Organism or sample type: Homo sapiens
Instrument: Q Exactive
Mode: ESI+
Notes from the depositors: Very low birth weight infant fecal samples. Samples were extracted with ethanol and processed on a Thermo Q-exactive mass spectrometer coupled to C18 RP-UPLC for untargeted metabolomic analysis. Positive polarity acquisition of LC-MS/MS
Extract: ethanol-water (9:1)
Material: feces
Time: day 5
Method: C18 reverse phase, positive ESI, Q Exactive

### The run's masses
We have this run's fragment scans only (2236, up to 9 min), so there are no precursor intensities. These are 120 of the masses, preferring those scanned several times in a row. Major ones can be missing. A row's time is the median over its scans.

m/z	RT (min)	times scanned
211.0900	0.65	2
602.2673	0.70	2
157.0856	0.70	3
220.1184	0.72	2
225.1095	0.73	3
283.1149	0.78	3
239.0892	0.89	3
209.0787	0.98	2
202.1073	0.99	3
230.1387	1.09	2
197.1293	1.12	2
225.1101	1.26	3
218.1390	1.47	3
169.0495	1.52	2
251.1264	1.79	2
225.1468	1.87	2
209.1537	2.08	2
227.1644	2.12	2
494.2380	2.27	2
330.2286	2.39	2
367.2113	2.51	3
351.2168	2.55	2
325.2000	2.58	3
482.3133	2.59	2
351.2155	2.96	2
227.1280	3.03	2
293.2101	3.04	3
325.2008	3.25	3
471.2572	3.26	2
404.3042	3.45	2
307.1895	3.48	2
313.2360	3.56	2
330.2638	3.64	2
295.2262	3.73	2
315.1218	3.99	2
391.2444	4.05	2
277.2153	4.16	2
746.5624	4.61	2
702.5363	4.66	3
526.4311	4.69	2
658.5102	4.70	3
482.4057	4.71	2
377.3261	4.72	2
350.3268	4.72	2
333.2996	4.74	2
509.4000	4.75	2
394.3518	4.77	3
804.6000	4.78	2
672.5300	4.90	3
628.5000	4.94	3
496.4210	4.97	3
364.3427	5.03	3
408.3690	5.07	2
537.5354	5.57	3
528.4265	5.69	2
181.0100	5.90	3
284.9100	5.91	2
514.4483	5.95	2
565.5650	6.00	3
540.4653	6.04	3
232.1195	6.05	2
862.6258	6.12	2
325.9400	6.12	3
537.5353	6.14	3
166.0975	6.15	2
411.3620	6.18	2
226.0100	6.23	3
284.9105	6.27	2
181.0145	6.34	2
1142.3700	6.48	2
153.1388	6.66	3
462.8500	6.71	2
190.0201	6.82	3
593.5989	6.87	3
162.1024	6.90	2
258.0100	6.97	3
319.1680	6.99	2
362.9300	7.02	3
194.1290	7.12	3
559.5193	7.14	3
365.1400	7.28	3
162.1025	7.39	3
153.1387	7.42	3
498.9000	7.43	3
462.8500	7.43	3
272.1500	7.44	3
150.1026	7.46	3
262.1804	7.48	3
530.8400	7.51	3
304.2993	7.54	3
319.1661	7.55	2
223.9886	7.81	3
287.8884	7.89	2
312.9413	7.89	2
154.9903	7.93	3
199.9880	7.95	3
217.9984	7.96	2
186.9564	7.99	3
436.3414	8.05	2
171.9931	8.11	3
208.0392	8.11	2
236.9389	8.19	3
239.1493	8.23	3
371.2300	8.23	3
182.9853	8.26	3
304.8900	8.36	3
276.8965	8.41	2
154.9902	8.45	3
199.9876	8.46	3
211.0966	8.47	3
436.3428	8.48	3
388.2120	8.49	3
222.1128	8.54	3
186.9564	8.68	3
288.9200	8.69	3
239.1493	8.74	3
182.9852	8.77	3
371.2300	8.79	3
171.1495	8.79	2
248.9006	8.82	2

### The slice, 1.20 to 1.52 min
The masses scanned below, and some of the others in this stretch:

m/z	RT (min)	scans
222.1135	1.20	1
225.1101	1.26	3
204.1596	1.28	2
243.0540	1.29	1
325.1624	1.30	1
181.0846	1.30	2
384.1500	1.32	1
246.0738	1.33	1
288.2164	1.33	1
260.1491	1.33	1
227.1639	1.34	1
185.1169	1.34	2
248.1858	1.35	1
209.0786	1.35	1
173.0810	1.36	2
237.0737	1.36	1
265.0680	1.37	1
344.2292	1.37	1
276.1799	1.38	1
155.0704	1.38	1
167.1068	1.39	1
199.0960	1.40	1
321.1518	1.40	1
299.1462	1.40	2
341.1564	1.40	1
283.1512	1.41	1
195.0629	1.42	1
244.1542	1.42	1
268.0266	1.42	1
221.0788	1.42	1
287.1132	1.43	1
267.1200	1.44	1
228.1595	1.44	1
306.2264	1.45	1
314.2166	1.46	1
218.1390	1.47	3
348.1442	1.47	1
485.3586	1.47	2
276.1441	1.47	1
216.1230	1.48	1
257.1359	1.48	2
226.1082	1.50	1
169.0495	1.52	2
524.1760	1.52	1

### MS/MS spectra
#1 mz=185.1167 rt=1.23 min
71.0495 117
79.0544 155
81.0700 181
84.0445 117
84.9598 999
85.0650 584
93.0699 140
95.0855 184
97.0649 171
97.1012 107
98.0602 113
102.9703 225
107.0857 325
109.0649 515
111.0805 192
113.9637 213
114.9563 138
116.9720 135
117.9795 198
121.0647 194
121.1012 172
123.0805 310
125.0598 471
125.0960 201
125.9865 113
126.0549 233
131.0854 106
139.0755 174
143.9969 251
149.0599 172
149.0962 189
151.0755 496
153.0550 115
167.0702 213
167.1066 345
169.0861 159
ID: Ion C10H17O3+, likely [M+H]+ of C10H16O3; structure open.
Peak assignments:
  169.0861 C9H13O3+ loss of CH4
  167.1066 C10H15O2+ loss of H2O
  151.0755 C9H11O2+
  149.0962 C10H13O+ loss of 2 H2O
  139.0755 C8H11O2+ loss of C2H6O
  131.0854 C10H11+ loss of 3 H2O
  125.0960 C8H13O+ loss of C2H4O2
  125.0598 C7H9O2+ loss of C3H8O
  123.0805 C8H11O+ loss of C2H6O2
  121.1012 C9H13+ loss of CH2O2 + H2O
  121.0647 C8H9O+
  111.0805 C7H11O+ loss of C3H6O2
  109.0649 C7H9O+ loss of C3H8O2
  107.0857 C8H11+ loss of C2H6O3
  97.1012 C7H13+ loss of C3H4O3
  97.0649 C6H9O+ loss of C4H8O2
  95.0855 C7H11+ loss of C3H6O3
  93.0699 C7H9+ loss of C3H8O3
  85.0650 C5H9O+
  81.0700 C6H9+
  79.0544 C6H7+
  71.0495 C4H7O+

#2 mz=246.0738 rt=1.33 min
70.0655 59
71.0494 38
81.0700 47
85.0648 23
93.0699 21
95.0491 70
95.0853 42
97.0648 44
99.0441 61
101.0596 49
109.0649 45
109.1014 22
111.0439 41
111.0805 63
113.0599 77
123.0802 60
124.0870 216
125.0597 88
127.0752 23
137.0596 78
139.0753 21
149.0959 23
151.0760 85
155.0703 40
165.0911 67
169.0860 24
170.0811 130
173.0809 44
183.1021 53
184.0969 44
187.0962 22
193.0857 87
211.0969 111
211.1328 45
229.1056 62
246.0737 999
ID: Best ion formula, uncertain: C11H13NNaO4+.
Peak assignments:
  246.0737 C11H13NNaO4+ (precursor)
  193.0857 C11H13O3+ loss of NNaO
  170.0811 C8H12NO3+ loss of C3HNaO
  169.0860 C9H13O3+ loss of C2NNaO
  165.0911 C10H13O2+ loss of CNNaO2
  155.0703 C8H11O3+ loss of C3H2NNaO
  151.0760 C9H11O2+ loss of C2H2NNaO2
  149.0959 C10H13O+ loss of CNNaO3
  139.0753 C8H11O2+
  137.0596 C8H9O2+
  127.0752 C7H11O2+
  125.0597 C7H9O2+
  123.0802 C8H11O+
  113.0599 C6H9O2+
  111.0805 C7H11O+
  111.0439 C6H7O2+
  109.1014 C8H13+
  109.0649 C7H9O+
  101.0596 C5H9O2+
  99.0441 C5H7O2+
  97.0648 C6H9O+
  95.0853 C7H11+
  95.0491 C6H7O+
  93.0699 C7H9+
  85.0648 C5H9O+
  81.0700 C6H9+
  71.0494 C4H7O+
  70.0655 C4H8N+

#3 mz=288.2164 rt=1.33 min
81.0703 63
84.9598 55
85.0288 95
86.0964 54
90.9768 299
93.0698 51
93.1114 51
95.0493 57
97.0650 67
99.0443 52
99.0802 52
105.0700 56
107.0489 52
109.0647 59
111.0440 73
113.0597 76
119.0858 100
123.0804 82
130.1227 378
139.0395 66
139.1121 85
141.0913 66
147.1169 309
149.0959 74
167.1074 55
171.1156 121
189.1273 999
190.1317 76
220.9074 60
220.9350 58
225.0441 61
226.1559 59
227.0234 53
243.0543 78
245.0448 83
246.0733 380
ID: Best ion formula, uncertain: C15H30NO4+.
Peak assignments:
  189.1273 C13H17O+
  149.0959 C10H13O+
  147.1169 C11H15+
  141.0913 C8H13O2+
  139.1121 C9H15O+
  139.0395 C7H7O3+
  130.1227 C7H16NO+
  123.0804 C8H11O+
  119.0858 C9H11+
  113.0597 C6H9O2+
  111.0440 C6H7O2+
  109.0647 C7H9O+
  107.0489 C7H7O+
  105.0700 C8H9+
  99.0802 C6H11O+
  99.0443 C5H7O2+
  97.0650 C6H9O+
  95.0493 C6H7O+
  93.0698 C7H9+
  86.0964 C5H12N+
  85.0288 C4H5O2+
  81.0703 C6H9+

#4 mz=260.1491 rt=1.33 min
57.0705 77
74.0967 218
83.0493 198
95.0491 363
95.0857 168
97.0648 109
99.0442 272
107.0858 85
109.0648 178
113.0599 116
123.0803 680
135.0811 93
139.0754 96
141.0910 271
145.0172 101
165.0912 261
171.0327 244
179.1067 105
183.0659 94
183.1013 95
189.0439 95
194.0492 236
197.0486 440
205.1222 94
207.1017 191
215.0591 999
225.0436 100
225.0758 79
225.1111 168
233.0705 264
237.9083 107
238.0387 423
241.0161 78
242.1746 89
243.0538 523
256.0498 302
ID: Best ion formula, uncertain: C12H22NO5+.

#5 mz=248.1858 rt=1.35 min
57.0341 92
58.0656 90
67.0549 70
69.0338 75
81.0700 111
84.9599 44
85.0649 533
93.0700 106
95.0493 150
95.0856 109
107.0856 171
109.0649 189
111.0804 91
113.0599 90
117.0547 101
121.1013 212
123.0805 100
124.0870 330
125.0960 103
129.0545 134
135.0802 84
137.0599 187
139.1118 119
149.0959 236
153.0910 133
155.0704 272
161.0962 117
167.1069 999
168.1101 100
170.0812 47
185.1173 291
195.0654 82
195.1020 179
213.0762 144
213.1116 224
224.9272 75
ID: Ion C12H26NO4+, likely [M+NH4]+ of C12H22O4; structure open.
Peak assignments:
  185.1173 C10H17O3+
  167.1069 C10H15O2+
  153.0910 C9H13O2+
  149.0959 C10H13O+
  139.1118 C9H15O+
  135.0802 C9H11O+
  129.0545 C6H9O3+
  125.0960 C8H13O+
  123.0805 C8H11O+
  121.1013 C9H13+
  117.0547 C5H9O3+
  113.0599 C6H9O2+
  111.0804 C7H11O+
  109.0649 C7H9O+
  107.0856 C8H11+
  95.0856 C7H11+
  95.0493 C6H7O+
  93.0700 C7H9+
  85.0649 C5H9O+
  81.0700 C6H9+
  69.0338 C4H5O+
  67.0549 C5H7+
  57.0341 C3H5O+

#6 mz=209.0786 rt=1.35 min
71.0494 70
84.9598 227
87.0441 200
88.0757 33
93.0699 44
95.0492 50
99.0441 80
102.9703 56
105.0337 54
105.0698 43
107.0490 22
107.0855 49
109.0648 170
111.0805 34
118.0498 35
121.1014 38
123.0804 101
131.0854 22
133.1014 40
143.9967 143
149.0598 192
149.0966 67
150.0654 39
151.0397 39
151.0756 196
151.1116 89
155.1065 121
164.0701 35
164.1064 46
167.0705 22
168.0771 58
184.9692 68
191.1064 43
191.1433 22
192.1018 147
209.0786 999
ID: Best ion formula, uncertain: C9H14NaO4+. A better scan would help confirm this.
Peak assignments:
  209.0786 C9H14NaO4+ (precursor)
  168.0771 C9H12O3+•
  167.0705 C9H11O3+
  151.0756 C9H11O2+
  149.0598 C9H9O2+
  123.0804 C8H11O+ loss of CH3NaO3
  111.0805 C7H11O+ loss of C2H3NaO3
  109.0648 C7H9O+
  107.0855 C8H11+
  107.0490 C7H7O+
  105.0698 C8H9+
  105.0337 C7H5O+
  99.0441 C5H7O2+
  95.0492 C6H7O+
  93.0699 C7H9+
  87.0441 C4H7O2+
  71.0494 C4H7O+

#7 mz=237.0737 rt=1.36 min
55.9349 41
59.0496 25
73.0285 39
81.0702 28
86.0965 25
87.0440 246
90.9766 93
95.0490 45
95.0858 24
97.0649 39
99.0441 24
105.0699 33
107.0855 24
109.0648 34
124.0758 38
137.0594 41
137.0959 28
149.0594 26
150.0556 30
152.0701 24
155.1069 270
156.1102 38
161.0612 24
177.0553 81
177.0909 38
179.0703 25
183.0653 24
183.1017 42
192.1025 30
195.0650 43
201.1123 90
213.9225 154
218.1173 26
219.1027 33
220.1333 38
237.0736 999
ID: Best ion formula, uncertain: C10H14NaO5+. A better scan would help confirm this.

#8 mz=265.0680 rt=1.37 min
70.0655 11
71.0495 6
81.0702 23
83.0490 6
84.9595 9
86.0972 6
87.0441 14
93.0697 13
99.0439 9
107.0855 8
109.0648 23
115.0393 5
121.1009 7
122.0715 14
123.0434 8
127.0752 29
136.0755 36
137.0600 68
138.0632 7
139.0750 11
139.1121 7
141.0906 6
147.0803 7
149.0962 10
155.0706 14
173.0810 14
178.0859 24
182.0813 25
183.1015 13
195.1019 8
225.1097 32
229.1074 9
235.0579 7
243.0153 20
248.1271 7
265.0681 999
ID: Low-mass fragments fit 115.0393 C5H7O3+, 107.0855 C8H11+, 93.0697 C7H9+, 87.0441 C4H7O2+, 81.0702 C6H9+, 71.0495 C4H7O+, 70.0655 C4H8N+. Possible markers: 70.0655 (proline immonium).

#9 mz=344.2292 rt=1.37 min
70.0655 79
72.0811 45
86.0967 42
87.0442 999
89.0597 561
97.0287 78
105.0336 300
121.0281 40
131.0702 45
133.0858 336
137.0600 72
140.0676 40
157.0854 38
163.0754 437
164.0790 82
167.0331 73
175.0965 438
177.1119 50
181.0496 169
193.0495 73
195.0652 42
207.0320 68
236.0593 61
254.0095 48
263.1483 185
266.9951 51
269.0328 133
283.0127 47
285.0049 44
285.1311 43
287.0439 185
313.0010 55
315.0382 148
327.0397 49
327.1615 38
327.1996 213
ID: Tentatively heptaethylene glycol, OCCOCCOCCOCCOCCOCCOCCO (C14H30O8, [M+NH4]+).
Peak assignments:
  327.1996 C14H31O8+ loss of NH3
  263.1483 C12H23O6+
  177.1119 C8H17O4+
  175.0965 C8H15O4+
  163.0754 C10H11O2+
  137.0600 C8H9O2+
  133.0858 C6H13O3+
  131.0702 C6H11O3+
  105.0336 C7H5O+
  97.0287 C5H5O2+
  89.0597 C4H9O2+
  87.0442 C4H7O2+
Candidates for C14H30O8 [M+NH4]+, with the chance of each:
  0.63 heptaethylene glycol, OCCOCCOCCOCCOCCOCCOCCO
  0.37 not listed

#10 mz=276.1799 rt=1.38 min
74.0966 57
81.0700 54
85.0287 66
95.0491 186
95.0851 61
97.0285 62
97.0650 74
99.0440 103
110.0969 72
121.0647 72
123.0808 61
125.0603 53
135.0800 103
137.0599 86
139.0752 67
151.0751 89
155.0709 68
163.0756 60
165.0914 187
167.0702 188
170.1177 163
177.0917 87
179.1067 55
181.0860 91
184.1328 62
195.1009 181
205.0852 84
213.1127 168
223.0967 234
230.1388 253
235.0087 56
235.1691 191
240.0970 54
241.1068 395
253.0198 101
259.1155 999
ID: Best ion formula, uncertain: C13H26NO5+. A better scan would help confirm this. Much of the strong signal is not assigned to this ion.

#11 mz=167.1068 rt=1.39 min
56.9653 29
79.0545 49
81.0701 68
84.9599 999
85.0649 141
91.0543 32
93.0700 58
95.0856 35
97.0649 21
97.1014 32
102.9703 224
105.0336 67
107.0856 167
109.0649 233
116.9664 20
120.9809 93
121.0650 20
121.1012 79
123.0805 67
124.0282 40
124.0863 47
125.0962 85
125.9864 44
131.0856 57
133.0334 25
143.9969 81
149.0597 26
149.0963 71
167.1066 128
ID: Appears at about the same time as scan 1, and together they fit one molecule, C10H16O3, as [M+H]+ there and [M+H-H2O]+ here. The ion is then C10H15O2+.

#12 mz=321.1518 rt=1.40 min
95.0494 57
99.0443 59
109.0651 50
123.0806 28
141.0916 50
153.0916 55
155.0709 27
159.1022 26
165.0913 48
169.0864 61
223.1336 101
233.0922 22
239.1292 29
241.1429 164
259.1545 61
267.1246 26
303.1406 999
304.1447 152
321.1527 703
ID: Losses from the precursor: H2O to 303.1406. Low-mass fragments fit 141.0916 C8H13O2+.

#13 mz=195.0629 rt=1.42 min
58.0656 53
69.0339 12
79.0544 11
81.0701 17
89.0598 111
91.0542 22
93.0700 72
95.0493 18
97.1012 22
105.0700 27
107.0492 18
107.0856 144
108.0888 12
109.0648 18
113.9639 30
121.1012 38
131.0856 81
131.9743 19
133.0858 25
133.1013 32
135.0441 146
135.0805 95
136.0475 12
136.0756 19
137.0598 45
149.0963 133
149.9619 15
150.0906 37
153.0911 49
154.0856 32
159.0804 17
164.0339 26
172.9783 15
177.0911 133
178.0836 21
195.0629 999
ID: Best ion formula, uncertain: C8H12NaO4+. A better scan would help confirm this.

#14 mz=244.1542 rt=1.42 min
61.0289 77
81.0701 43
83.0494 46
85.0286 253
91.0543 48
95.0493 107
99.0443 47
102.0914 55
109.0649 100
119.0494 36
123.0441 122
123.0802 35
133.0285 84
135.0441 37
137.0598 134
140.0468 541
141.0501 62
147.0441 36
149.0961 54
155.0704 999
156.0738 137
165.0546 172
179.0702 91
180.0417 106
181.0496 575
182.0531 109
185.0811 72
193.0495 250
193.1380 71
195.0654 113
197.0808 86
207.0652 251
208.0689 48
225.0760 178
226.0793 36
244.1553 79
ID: Ion C12H22NO4+, likely [M+NH4]+ of C12H18O4; structure open.

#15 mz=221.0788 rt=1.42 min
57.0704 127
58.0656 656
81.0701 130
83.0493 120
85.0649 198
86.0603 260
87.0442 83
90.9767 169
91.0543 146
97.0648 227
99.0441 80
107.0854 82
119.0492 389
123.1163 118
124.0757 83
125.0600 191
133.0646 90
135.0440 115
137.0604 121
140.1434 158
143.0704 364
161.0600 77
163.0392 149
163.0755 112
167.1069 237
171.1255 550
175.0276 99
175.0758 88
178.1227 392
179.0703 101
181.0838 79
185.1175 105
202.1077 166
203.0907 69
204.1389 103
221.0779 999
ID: Ion C10H14NaO4+, likely [M+Na]+ of C10H14O4; structure open.

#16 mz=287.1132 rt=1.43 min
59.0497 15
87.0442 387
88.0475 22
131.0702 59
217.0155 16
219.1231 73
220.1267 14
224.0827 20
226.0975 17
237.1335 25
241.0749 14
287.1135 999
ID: Low-mass fragments fit 87.0442 C4H7O2+. Ranked ion formulas (unconfirmed): C13H19O7+, score 0.44; C14H15N4O3+, score 0.11.

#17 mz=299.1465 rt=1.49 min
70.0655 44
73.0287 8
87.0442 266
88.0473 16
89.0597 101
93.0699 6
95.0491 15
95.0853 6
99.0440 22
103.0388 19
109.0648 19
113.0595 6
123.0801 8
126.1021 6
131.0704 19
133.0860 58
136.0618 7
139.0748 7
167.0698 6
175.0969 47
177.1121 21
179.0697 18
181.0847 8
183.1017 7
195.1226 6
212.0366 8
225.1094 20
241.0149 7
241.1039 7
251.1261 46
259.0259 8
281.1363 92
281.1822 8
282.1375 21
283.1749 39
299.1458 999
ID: Losses from the precursor: H2O to 281.1363. Low-mass fragments fit 103.0388 C4H7O3+, 89.0597 C4H9O2+, 87.0442 C4H7O2+, 70.0655 C4H8N+. Possible markers: 89.0597 (polyethylene glycol unit), 70.0655 (proline immonium).

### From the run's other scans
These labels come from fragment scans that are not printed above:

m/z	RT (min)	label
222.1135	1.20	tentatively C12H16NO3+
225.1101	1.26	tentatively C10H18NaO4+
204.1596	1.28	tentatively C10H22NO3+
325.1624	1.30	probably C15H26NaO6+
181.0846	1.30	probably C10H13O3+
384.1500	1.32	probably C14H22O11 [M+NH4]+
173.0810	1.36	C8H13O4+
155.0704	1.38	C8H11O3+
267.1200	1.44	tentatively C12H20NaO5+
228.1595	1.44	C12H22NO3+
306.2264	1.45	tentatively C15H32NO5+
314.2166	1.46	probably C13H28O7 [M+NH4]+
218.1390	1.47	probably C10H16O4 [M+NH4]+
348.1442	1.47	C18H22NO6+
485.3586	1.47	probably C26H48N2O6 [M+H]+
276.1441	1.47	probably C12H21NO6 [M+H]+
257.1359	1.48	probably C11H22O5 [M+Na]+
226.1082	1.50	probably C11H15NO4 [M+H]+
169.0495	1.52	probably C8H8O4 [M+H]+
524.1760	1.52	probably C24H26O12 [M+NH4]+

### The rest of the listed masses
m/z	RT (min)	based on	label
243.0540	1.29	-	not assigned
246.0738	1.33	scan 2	tentatively C11H13NNaO4+
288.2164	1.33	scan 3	tentatively C15H30NO4+
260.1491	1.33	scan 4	tentatively C12H22NO5+
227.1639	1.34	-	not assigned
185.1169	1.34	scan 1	probably C10H16O3 [M+H]+
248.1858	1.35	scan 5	probably C12H22O4 [M+NH4]+
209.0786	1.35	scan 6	tentatively C9H14NaO4+
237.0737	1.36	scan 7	tentatively C10H14NaO5+
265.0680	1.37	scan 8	not assigned
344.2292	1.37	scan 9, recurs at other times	tentatively heptaethylene glycol, C14H30O8 [M+NH4]+, usually a lab contaminant (perhaps background, or a peak's tail)
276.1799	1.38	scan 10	tentatively C13H26NO5+ (the spectrum may be mixed)
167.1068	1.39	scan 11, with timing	probably [M+H-H2O]+ of the molecule that gives 185.1169 (C10H16O3)
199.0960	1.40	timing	probably [M+H]+ of the molecule that gives 221.0788 (C10H14O4)
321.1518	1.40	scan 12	not assigned
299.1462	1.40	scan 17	not assigned
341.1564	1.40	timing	probably [M+2Na-H]+ of the molecule that gives 314.2166 (C13H28O7)
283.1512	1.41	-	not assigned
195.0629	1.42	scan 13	tentatively C8H12NaO4+
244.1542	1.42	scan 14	probably C12H18O4 [M+NH4]+
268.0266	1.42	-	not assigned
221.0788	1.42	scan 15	probably C10H14O4 [M+Na]+
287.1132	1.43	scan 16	not assigned
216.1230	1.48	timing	probably [M+NH4]+ of the molecule that gives 221.0788 (C10H14O4)

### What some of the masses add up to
- At 1.34 min, 2 masses probably come from one molecule, C10H16O3: 185.1169 [M+H]+ and 167.1068 [M+H-H2O]+.
- At 1.42 min, 3 masses probably come from one molecule, C10H14O4: 221.0788 [M+Na]+, 199.0960 [M+H]+ and 216.1230 [M+NH4]+.
- At 1.46 min, 2 masses probably come from one molecule, C13H28O7: 314.2166 [M+NH4]+ and 341.1564 [M+2Na-H]+.